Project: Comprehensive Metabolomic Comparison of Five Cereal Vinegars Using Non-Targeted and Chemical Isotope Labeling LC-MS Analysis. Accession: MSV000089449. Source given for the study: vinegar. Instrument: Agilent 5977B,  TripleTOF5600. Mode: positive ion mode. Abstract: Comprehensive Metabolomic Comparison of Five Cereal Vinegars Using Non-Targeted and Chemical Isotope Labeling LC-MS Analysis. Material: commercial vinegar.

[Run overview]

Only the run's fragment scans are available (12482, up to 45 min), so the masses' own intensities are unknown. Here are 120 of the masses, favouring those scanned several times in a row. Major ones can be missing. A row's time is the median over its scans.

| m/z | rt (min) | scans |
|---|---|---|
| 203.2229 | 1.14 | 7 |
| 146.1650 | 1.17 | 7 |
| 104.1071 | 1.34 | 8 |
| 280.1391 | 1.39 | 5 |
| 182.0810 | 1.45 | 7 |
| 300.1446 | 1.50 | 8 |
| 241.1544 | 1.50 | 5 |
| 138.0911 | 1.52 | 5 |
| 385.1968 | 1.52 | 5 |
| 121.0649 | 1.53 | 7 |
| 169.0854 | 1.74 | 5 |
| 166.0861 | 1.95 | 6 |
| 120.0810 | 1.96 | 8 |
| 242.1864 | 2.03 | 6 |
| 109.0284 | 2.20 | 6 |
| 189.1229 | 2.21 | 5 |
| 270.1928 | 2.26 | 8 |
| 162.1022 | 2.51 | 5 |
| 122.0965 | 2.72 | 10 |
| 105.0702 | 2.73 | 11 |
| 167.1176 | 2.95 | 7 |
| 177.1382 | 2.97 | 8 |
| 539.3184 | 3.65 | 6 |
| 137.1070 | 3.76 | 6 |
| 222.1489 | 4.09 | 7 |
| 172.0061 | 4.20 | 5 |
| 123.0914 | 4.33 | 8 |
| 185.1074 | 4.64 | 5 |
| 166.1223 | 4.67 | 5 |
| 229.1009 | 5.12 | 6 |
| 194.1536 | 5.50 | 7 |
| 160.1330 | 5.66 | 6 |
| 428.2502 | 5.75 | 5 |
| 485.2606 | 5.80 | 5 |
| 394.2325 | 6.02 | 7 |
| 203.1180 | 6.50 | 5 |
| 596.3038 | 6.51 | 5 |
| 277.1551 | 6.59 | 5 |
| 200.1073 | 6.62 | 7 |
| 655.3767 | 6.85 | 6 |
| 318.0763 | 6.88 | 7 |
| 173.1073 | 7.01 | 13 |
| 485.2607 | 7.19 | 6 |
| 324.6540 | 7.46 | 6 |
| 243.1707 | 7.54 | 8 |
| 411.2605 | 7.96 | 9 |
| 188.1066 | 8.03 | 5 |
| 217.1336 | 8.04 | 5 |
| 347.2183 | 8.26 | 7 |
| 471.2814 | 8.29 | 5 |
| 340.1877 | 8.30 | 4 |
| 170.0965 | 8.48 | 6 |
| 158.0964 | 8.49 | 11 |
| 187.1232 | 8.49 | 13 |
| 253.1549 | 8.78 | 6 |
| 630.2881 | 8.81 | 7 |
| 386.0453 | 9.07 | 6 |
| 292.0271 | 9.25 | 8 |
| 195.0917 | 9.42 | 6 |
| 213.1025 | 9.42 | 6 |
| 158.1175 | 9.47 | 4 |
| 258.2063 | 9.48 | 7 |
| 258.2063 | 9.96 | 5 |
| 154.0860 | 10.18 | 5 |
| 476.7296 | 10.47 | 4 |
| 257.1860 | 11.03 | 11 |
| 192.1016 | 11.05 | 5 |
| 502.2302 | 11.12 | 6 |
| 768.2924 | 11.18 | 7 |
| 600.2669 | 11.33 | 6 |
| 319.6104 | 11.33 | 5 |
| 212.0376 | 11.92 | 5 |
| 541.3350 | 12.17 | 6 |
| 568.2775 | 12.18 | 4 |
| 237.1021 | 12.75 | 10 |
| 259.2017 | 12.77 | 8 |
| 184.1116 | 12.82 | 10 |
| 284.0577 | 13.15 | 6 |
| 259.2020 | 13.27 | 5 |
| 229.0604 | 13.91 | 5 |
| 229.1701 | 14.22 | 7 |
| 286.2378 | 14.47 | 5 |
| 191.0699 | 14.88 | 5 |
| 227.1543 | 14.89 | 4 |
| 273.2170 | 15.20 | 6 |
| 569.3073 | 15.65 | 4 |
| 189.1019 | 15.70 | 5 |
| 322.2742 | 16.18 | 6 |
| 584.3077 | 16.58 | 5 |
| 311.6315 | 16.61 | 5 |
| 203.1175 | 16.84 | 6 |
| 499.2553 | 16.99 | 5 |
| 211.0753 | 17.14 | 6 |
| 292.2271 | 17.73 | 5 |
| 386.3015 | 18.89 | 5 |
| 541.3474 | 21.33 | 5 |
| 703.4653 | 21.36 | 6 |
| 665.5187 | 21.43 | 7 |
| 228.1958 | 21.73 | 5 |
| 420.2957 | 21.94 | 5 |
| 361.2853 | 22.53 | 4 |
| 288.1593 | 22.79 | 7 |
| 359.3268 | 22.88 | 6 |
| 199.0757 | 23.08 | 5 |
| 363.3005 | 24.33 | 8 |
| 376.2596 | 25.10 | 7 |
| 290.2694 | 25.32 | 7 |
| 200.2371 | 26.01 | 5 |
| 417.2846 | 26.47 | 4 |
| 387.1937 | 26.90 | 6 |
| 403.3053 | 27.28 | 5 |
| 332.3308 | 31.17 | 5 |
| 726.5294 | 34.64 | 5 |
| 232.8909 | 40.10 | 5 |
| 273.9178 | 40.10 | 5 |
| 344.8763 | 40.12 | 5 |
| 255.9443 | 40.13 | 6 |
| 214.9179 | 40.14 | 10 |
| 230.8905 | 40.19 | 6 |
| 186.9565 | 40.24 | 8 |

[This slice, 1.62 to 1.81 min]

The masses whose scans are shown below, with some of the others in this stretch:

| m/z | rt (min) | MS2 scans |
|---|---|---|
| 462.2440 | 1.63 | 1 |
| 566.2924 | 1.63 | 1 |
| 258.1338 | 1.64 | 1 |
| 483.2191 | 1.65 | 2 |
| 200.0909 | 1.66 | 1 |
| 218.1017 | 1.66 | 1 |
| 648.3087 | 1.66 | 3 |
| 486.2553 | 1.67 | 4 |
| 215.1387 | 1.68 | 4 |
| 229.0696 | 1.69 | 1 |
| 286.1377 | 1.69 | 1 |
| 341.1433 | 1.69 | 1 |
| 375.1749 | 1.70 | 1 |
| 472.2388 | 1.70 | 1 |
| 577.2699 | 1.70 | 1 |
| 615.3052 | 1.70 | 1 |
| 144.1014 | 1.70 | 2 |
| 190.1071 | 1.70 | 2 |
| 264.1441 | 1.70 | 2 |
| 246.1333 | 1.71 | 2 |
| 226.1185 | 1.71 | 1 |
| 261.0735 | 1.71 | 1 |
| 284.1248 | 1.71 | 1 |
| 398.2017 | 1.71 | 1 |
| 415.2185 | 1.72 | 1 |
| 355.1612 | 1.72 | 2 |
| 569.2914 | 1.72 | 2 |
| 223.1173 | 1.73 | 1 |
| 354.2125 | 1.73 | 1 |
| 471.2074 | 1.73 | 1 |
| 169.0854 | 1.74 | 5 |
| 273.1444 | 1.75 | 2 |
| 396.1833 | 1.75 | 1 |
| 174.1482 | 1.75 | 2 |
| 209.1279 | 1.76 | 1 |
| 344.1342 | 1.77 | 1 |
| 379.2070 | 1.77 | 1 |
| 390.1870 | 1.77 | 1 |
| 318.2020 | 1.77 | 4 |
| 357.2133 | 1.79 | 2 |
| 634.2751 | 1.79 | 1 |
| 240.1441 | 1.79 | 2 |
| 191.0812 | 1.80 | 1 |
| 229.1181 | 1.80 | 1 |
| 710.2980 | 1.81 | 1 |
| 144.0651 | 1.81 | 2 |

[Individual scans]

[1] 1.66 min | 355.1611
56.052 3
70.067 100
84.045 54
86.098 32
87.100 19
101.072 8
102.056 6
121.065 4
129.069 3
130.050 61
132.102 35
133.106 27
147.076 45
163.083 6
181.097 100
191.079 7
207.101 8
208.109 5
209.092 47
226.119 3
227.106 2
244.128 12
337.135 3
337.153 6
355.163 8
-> C15H23N4O6+; most likely C15H22N4O6 as [M+H]+. No structure assigned.
Candidates, with the chance of each:
  Glu-Pro-Gln, NC(=O)CCC(NC(=O)C1CCCN1C(=O)C(N)CCC(=O)O)C(=O)O as [M+H-H2O]+: 19%
  NC(=O)CCC(NC(=O)C1CCCN1C(=O)C1CCC(=O)N1)C(=O)O as [M+H]+ (in silico): 15%
  none of these: 66%
Peak formulas, by exact mass:
  355.163 C15H23N4O6+ precursor
  337.153 C15H21N4O5+ (loss of H2O)
  244.128 C10H18N3O4+
  209.092 C10H13N2O3+
  208.109 C10H14N3O2+
  181.097 C9H13N2O2+
  163.083 C4H11N4O3+
  147.076 C5H11N2O3+
  132.102 C6H14NO2+
  130.050 C5H8NO3+
  102.056 C4H8NO2+
  86.098 C5H12N+
  84.045 C4H6NO+

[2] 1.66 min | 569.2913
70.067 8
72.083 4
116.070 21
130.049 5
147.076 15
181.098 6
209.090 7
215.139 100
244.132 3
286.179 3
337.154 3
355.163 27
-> C25H41N6O9+; most likely C25H40N6O9 as [M+H]+. No structure assigned.
Peak formulas, by exact mass:
  355.163 C15H23N4O6+
  215.139 C10H19N2O3+
  181.098 C9H13N2O2+
  147.076 C5H11N2O3+

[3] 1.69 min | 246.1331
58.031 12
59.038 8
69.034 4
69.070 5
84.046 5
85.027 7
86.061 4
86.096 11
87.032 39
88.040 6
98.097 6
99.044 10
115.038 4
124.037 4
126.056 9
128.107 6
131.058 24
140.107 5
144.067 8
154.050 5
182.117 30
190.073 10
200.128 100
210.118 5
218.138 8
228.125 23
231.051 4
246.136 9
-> Ion formula C11H20NO5+; adduct and structure open. Likely class: Carboxylic acids and derivatives.
Peak formulas, by exact mass:
  246.136 C11H20NO5+ precursor
  228.125 C11H18NO4+ (loss of H2O)
  218.138 C10H20NO4+ (loss of CO)
  200.128 C10H18NO3+ (loss of CH2O2)
  182.117 C10H16NO2+ (loss of CH2O2 + H2O)
  144.067 C6H10NO3+
  140.107 C8H14NO+
  128.107 C7H14NO+
  126.056 C6H8NO2+
  99.044 C5H7O2+
  98.097 C6H12N+
  88.040 C3H6NO2+
  86.096 C5H12N+
  86.061 C4H8NO+
  84.046 C4H6NO+
  69.070 C5H9+

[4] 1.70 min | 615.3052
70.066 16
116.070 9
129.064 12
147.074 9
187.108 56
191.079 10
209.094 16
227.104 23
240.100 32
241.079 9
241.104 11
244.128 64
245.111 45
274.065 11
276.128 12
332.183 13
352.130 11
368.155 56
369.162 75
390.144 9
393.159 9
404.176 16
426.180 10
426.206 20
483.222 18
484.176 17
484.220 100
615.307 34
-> Low-mass fragments fit 116.070 C5H10NO2+, 70.066 C4H8N+. No confident formula. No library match.

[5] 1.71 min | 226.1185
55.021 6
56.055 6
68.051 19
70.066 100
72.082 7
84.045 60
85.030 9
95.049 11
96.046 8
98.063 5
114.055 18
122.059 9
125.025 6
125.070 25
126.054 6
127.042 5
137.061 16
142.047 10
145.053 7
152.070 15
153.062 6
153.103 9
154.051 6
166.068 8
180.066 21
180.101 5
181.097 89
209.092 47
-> Best ion formula, uncertain: C10H16N3O3+. May be an in-source fragment.
Peak formulas, by exact mass:
  209.092 C10H13N2O3+ (loss of NH3)
  181.097 C9H13N2O2+ (loss of CH3NO)
  180.066 C9H10NO3+ (loss of CH6N2)
  154.051 C7H8NO3+ (loss of C3H8N2)
  153.103 C8H13N2O+ (loss of C2H3NO2)
  137.061 C8H9O2+ (loss of C2H7N3O)
  114.055 C5H8NO2+
  95.049 C6H7O+
  84.045 C4H6NO+
  72.082 C4H10N+
  70.066 C4H8N+

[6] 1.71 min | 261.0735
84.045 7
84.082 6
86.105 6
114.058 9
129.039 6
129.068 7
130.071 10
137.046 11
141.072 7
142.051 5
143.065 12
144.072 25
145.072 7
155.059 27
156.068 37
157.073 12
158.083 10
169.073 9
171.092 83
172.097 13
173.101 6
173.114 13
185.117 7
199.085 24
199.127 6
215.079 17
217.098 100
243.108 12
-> Best ion formula, uncertain: C9H18KO6+. This ion alone may not settle the call. Some main peaks are unassigned, so the spectrum may be mixed.

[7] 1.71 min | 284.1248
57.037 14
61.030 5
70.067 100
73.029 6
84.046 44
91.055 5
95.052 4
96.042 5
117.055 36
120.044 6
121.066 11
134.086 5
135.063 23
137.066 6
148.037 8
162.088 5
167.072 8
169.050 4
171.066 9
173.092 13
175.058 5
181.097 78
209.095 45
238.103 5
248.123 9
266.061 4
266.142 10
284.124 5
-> Losses from the precursor: C2H5NO2 to 209.095. Low-mass fragments fit 121.066 C8H9O+, 117.055 C5H9O3+, 73.029 C3H5O2+. No confident formula. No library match.

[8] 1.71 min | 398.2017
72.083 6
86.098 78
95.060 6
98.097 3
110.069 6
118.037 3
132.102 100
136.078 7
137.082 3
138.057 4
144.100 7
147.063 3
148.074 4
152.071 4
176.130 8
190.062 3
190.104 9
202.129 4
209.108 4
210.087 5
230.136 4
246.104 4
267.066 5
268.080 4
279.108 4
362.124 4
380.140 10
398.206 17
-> Best ion formula, uncertain: C17H28N5O6+. The call may need more than this one scan.
Peak formulas, by exact mass:
  398.206 C17H28N5O6+ precursor
  210.087 C9H12N3O3+
  209.108 C14H13N2+
  152.071 C8H10NO2+
  132.102 C6H14NO2+
  95.060 C5H7N2+

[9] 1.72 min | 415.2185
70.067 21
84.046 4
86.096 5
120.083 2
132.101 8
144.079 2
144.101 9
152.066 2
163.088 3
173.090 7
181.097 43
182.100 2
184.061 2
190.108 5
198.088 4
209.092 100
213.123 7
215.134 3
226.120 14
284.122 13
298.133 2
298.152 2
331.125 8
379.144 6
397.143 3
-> Best ion formula, uncertain: C18H31N4O7+. The call may need more than this one scan.
Peak formulas, by exact mass:
  331.125 C12H19N4O7+ (loss of C6H12)
  226.120 C10H16N3O3+
  213.123 C10H17N2O3+
  209.092 C10H13N2O3+
  198.088 C8H12N3O3+
  190.108 C8H16NO4+
  181.097 C9H13N2O2+
  86.096 C5H12N+

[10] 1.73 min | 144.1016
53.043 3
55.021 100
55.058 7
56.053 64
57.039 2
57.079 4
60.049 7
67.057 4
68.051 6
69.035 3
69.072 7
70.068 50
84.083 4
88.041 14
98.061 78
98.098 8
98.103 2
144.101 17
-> Best ion formula, uncertain: C7H14NO2+. May be an in-source fragment. Some main peaks are unassigned, so the spectrum may be mixed.

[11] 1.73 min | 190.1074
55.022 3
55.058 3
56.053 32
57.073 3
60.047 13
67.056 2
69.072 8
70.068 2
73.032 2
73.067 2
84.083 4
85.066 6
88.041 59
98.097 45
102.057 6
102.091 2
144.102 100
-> Losses from the precursor: CH2O2 to 144.102. Formula candidates: C8H16NO4+ 0.91. The first would be C8H15NO4 as [M+H]+. Under C8H16NO4+: assigned ions: 144.102 C7H14NO2+, 98.097 C6H12N+, 88.041 C3H6NO2+, 85.066 C5H9O+. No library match.

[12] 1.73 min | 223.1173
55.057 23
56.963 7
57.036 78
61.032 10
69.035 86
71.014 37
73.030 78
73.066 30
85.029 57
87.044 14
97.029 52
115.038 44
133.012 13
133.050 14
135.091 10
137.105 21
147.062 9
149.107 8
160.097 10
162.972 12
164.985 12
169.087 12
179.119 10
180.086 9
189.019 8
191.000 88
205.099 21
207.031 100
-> C9H19O6+; most likely C9H18O6 as [M+H]+. No structure assigned. Some main peaks are unassigned, so the spectrum may be mixed.

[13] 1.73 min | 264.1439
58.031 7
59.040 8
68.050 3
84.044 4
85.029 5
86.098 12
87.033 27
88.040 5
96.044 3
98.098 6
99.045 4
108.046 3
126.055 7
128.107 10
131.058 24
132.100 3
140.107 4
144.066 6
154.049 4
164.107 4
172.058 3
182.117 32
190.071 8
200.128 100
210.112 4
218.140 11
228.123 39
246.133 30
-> Ion formula C11H22NO6+; adduct and structure open. Likely class: Carboxylic acids and derivatives.
Peak formulas, by exact mass:
  246.133 C11H20NO5+ (loss of H2O)
  228.123 C11H18NO4+ (loss of 2 H2O)
  218.140 C10H20NO4+ (loss of CH2O2)
  200.128 C10H18NO3+ (loss of CH2O2 + H2O)
  190.071 C7H12NO5+ (loss of C4H10O)
  164.107 C10H14NO+
  144.066 C6H10NO3+
  128.107 C7H14NO+
  126.055 C6H8NO2+
  98.098 C6H12N+
  88.040 C3H6NO2+
  85.029 C4H5O2+
  84.044 C4H6NO+

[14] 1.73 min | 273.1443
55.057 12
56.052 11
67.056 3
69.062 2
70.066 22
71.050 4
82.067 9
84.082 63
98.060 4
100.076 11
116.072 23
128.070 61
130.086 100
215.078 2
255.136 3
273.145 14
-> C12H21N2O5+; most likely C12H20N2O5 as [M+H]+. No structure assigned. Likely class: Carboxylic acids and derivatives.
Peak formulas, by exact mass:
  273.145 C12H21N2O5+ precursor
  130.086 C6H12NO2+
  128.070 C6H10NO2+
  116.072 C5H10NO2+
  100.076 C5H10NO+
  84.082 C5H10N+
  71.050 C4H7O+
  70.066 C4H8N+

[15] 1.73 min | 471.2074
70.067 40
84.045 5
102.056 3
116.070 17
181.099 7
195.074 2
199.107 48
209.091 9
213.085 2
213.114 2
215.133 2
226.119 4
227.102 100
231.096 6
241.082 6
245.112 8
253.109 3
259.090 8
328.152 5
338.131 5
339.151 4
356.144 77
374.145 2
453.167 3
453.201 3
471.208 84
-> C20H31N4O9+; most likely C20H30N4O9 as [M+H]+. No structure assigned. Likely class: Polypeptides.
Peak formulas, by exact mass:
  471.208 C20H31N4O9+ precursor
  356.144 C15H22N3O7+
  328.152 C14H22N3O6+
  259.090 C5H15N4O8+
  241.082 C10H13N2O5+
  227.102 C10H15N2O4+
  209.091 C10H13N2O3+
  84.045 C4H6NO+

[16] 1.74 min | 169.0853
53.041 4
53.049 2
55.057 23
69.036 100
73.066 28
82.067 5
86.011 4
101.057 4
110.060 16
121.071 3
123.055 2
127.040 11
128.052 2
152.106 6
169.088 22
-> Best ion formula, uncertain: C9H13O3+. May be an in-source fragment. Some main peaks are unassigned, so the spectrum may be mixed.

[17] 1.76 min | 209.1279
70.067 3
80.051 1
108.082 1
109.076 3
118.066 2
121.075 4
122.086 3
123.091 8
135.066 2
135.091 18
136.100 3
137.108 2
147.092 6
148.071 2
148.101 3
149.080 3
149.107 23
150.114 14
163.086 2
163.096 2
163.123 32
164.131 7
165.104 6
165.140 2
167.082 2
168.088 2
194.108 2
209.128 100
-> Ion formula C11H17N2O2+; adduct and structure open.
Peak formulas, by exact mass:
  209.128 C11H17N2O2+ precursor
  167.082 C8H11N2O2+ (loss of C3H6)
  165.140 C10H17N2+ (loss of CO2)
  164.131 C10H16N2+•
  163.123 C10H15N2+ (loss of CH2O2)
  149.107 C9H13N2+ (loss of C2H4O2)
  147.092 C9H11N2+ (loss of C2H6O2)
  137.108 C8H13N2+ (loss of C3H4O2)
  135.091 C8H11N2+ (loss of C3H6O2)
  123.091 C7H11N2+ (loss of C4H6O2)
  121.075 C7H9N2+ (loss of C4H8O2)
  118.066 C8H8N+ (loss of C3H9NO2)
  109.076 C6H9N2+
  108.082 C7H10N+

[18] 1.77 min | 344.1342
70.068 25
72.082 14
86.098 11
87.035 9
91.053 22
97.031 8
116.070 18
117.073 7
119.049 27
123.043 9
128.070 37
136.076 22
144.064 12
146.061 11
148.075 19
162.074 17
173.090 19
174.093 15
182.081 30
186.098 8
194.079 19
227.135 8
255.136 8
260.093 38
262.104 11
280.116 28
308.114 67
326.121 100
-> Losses from the precursor: 2 H2O to 308.114, C6H10O5 to 182.081. Low-mass fragments fit 116.070 C5H10NO2+. No confident formula. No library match.

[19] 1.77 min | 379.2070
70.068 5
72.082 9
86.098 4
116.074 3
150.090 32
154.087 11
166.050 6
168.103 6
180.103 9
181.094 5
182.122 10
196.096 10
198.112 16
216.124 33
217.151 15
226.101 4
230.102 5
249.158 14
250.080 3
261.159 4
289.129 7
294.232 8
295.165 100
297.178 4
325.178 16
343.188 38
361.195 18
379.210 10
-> C16H31N2O8+; most likely C16H30N2O8 as [M+H]+. No structure assigned. Likely class: Carboxylic acids and derivatives.
Candidates for C16H30N2O8 [M+H]+, with the chance of each:
  CC(C)C(NC(=O)C(NCC(=O)C(O)C(O)C(O)CO)C(C)C)C(=O)O (in silico): 15%
  CC(C)C(NC(=O)C(NCC1(O)OCC(O)C(O)C1O)C(C)C)C(=O)O (in silico): 4%
  none of these: 81%
Peak formulas, by exact mass:
  379.210 C16H31N2O8+ precursor
  343.188 C16H27N2O6+ (loss of 2 H2O)
  325.178 C16H25N2O5+ (loss of 3 H2O)
  295.165 C15H23N2O4+
  289.129 C13H21O7+ (loss of C3H10N2O)
  230.102 C10H16NO5+
  216.124 C10H18NO4+
  198.112 C10H16NO3+
  196.096 C10H14NO3+
  180.103 C10H14NO2+
  168.103 C9H14NO2+
  166.050 C8H8NO3+
  154.087 C8H12NO2+
  72.082 C4H10N+

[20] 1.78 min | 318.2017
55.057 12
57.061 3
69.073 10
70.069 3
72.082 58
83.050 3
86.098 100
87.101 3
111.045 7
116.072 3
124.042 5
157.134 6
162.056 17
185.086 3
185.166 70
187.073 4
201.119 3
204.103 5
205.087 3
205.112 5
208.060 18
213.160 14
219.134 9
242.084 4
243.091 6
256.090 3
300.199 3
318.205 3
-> C14H28N3O5+; most likely C14H27N3O5 as [M+H]+. No structure assigned. Likely class: Polypeptides.
Candidates for C14H27N3O5 [M+H]+, with the chance of each:
  Val-Ile-Ser, CCC(C)C(NC(=O)C(N)C(C)C)C(=O)NC(CO)C(=O)O: 13%
  Val-Leu-Ser, CC(C)CC(NC(=O)C(N)C(C)C)C(=O)NC(CO)C(=O)O: 6%
  Ile-Val-Ser, CCC(C)C(N)C(=O)NC(C(=O)NC(CO)C(=O)O)C(C)C: 6%
  Leu-Val-Ser, CC(C)CC(N)C(=O)NC(C(=O)NC(CO)C(=O)O)C(C)C: 3%
  none of these: 72%
Peak formulas, by exact mass:
  318.205 C14H28N3O5+ precursor
  219.134 C9H19N2O4+ (loss of C5H9NO)
  213.160 C11H21N2O2+
  204.103 C12H14NO2+
  185.166 C10H21N2O+
  162.056 C9H8NO2+
  157.134 C8H17N2O+
  111.045 C6H7O2+
  86.098 C5H12N+

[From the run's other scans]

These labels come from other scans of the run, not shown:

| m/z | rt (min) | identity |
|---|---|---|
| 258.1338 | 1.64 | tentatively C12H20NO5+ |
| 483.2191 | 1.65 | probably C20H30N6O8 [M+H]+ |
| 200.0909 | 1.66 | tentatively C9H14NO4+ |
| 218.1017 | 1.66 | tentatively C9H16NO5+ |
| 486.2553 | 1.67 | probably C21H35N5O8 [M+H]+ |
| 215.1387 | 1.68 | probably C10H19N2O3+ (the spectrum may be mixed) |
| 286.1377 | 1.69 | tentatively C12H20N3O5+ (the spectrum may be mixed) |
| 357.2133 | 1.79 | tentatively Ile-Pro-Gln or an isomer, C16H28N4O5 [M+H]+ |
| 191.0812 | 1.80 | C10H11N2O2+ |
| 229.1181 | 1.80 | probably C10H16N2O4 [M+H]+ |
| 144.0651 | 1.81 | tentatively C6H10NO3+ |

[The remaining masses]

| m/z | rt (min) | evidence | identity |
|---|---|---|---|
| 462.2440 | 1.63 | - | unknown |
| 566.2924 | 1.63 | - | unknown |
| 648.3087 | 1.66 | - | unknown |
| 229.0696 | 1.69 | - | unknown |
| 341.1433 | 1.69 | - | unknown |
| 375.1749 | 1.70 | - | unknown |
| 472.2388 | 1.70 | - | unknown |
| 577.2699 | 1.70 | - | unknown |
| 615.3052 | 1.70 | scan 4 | unknown |
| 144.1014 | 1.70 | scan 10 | tentatively C7H14NO2+ (the spectrum may be mixed) |
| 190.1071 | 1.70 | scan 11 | unknown |
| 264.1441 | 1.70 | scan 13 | C11H22NO6+ |
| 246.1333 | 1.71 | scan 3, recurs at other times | C11H20NO5+ (perhaps background, or a peak's tail) |
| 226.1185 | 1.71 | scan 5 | tentatively C10H16N3O3+ |
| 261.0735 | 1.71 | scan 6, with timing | probably [M+K]+ of the molecule that gives 223.1173 (C9H18O6) |
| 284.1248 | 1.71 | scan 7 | unknown |
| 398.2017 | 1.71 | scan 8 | tentatively C17H28N5O6+ |
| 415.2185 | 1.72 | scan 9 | tentatively C18H31N4O7+ |
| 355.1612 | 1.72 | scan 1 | probably C15H22N4O6 [M+H]+ |
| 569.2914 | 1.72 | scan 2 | probably C25H40N6O9 [M+H]+ |
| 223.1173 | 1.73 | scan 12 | probably C9H18O6 [M+H]+ (the spectrum may be mixed) |
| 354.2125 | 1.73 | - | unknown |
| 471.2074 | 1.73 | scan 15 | probably C20H30N4O9 [M+H]+ |
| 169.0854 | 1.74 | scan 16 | tentatively C9H13O3+ (the spectrum may be mixed) |
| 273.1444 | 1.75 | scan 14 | probably C12H20N2O5 [M+H]+ |
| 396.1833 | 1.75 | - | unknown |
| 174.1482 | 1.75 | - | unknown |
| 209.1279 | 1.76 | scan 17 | C11H17N2O2+ |
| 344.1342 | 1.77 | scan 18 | unknown |
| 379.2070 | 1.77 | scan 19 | probably C16H30N2O8 [M+H]+ |
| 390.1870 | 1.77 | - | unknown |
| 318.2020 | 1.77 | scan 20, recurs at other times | probably C14H27N3O5 [M+H]+ (perhaps background, or a peak's tail) |
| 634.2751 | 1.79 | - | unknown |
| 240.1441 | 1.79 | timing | probably [M+NH4]+ of the molecule that gives 223.1173 (C9H18O6) |
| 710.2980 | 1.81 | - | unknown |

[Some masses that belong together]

- At 1.73 min, 3 masses probably come from one molecule, C9H18O6: 223.1173 [M+H]+, 240.1441 [M+NH4]+ and 261.0735 [M+K]+.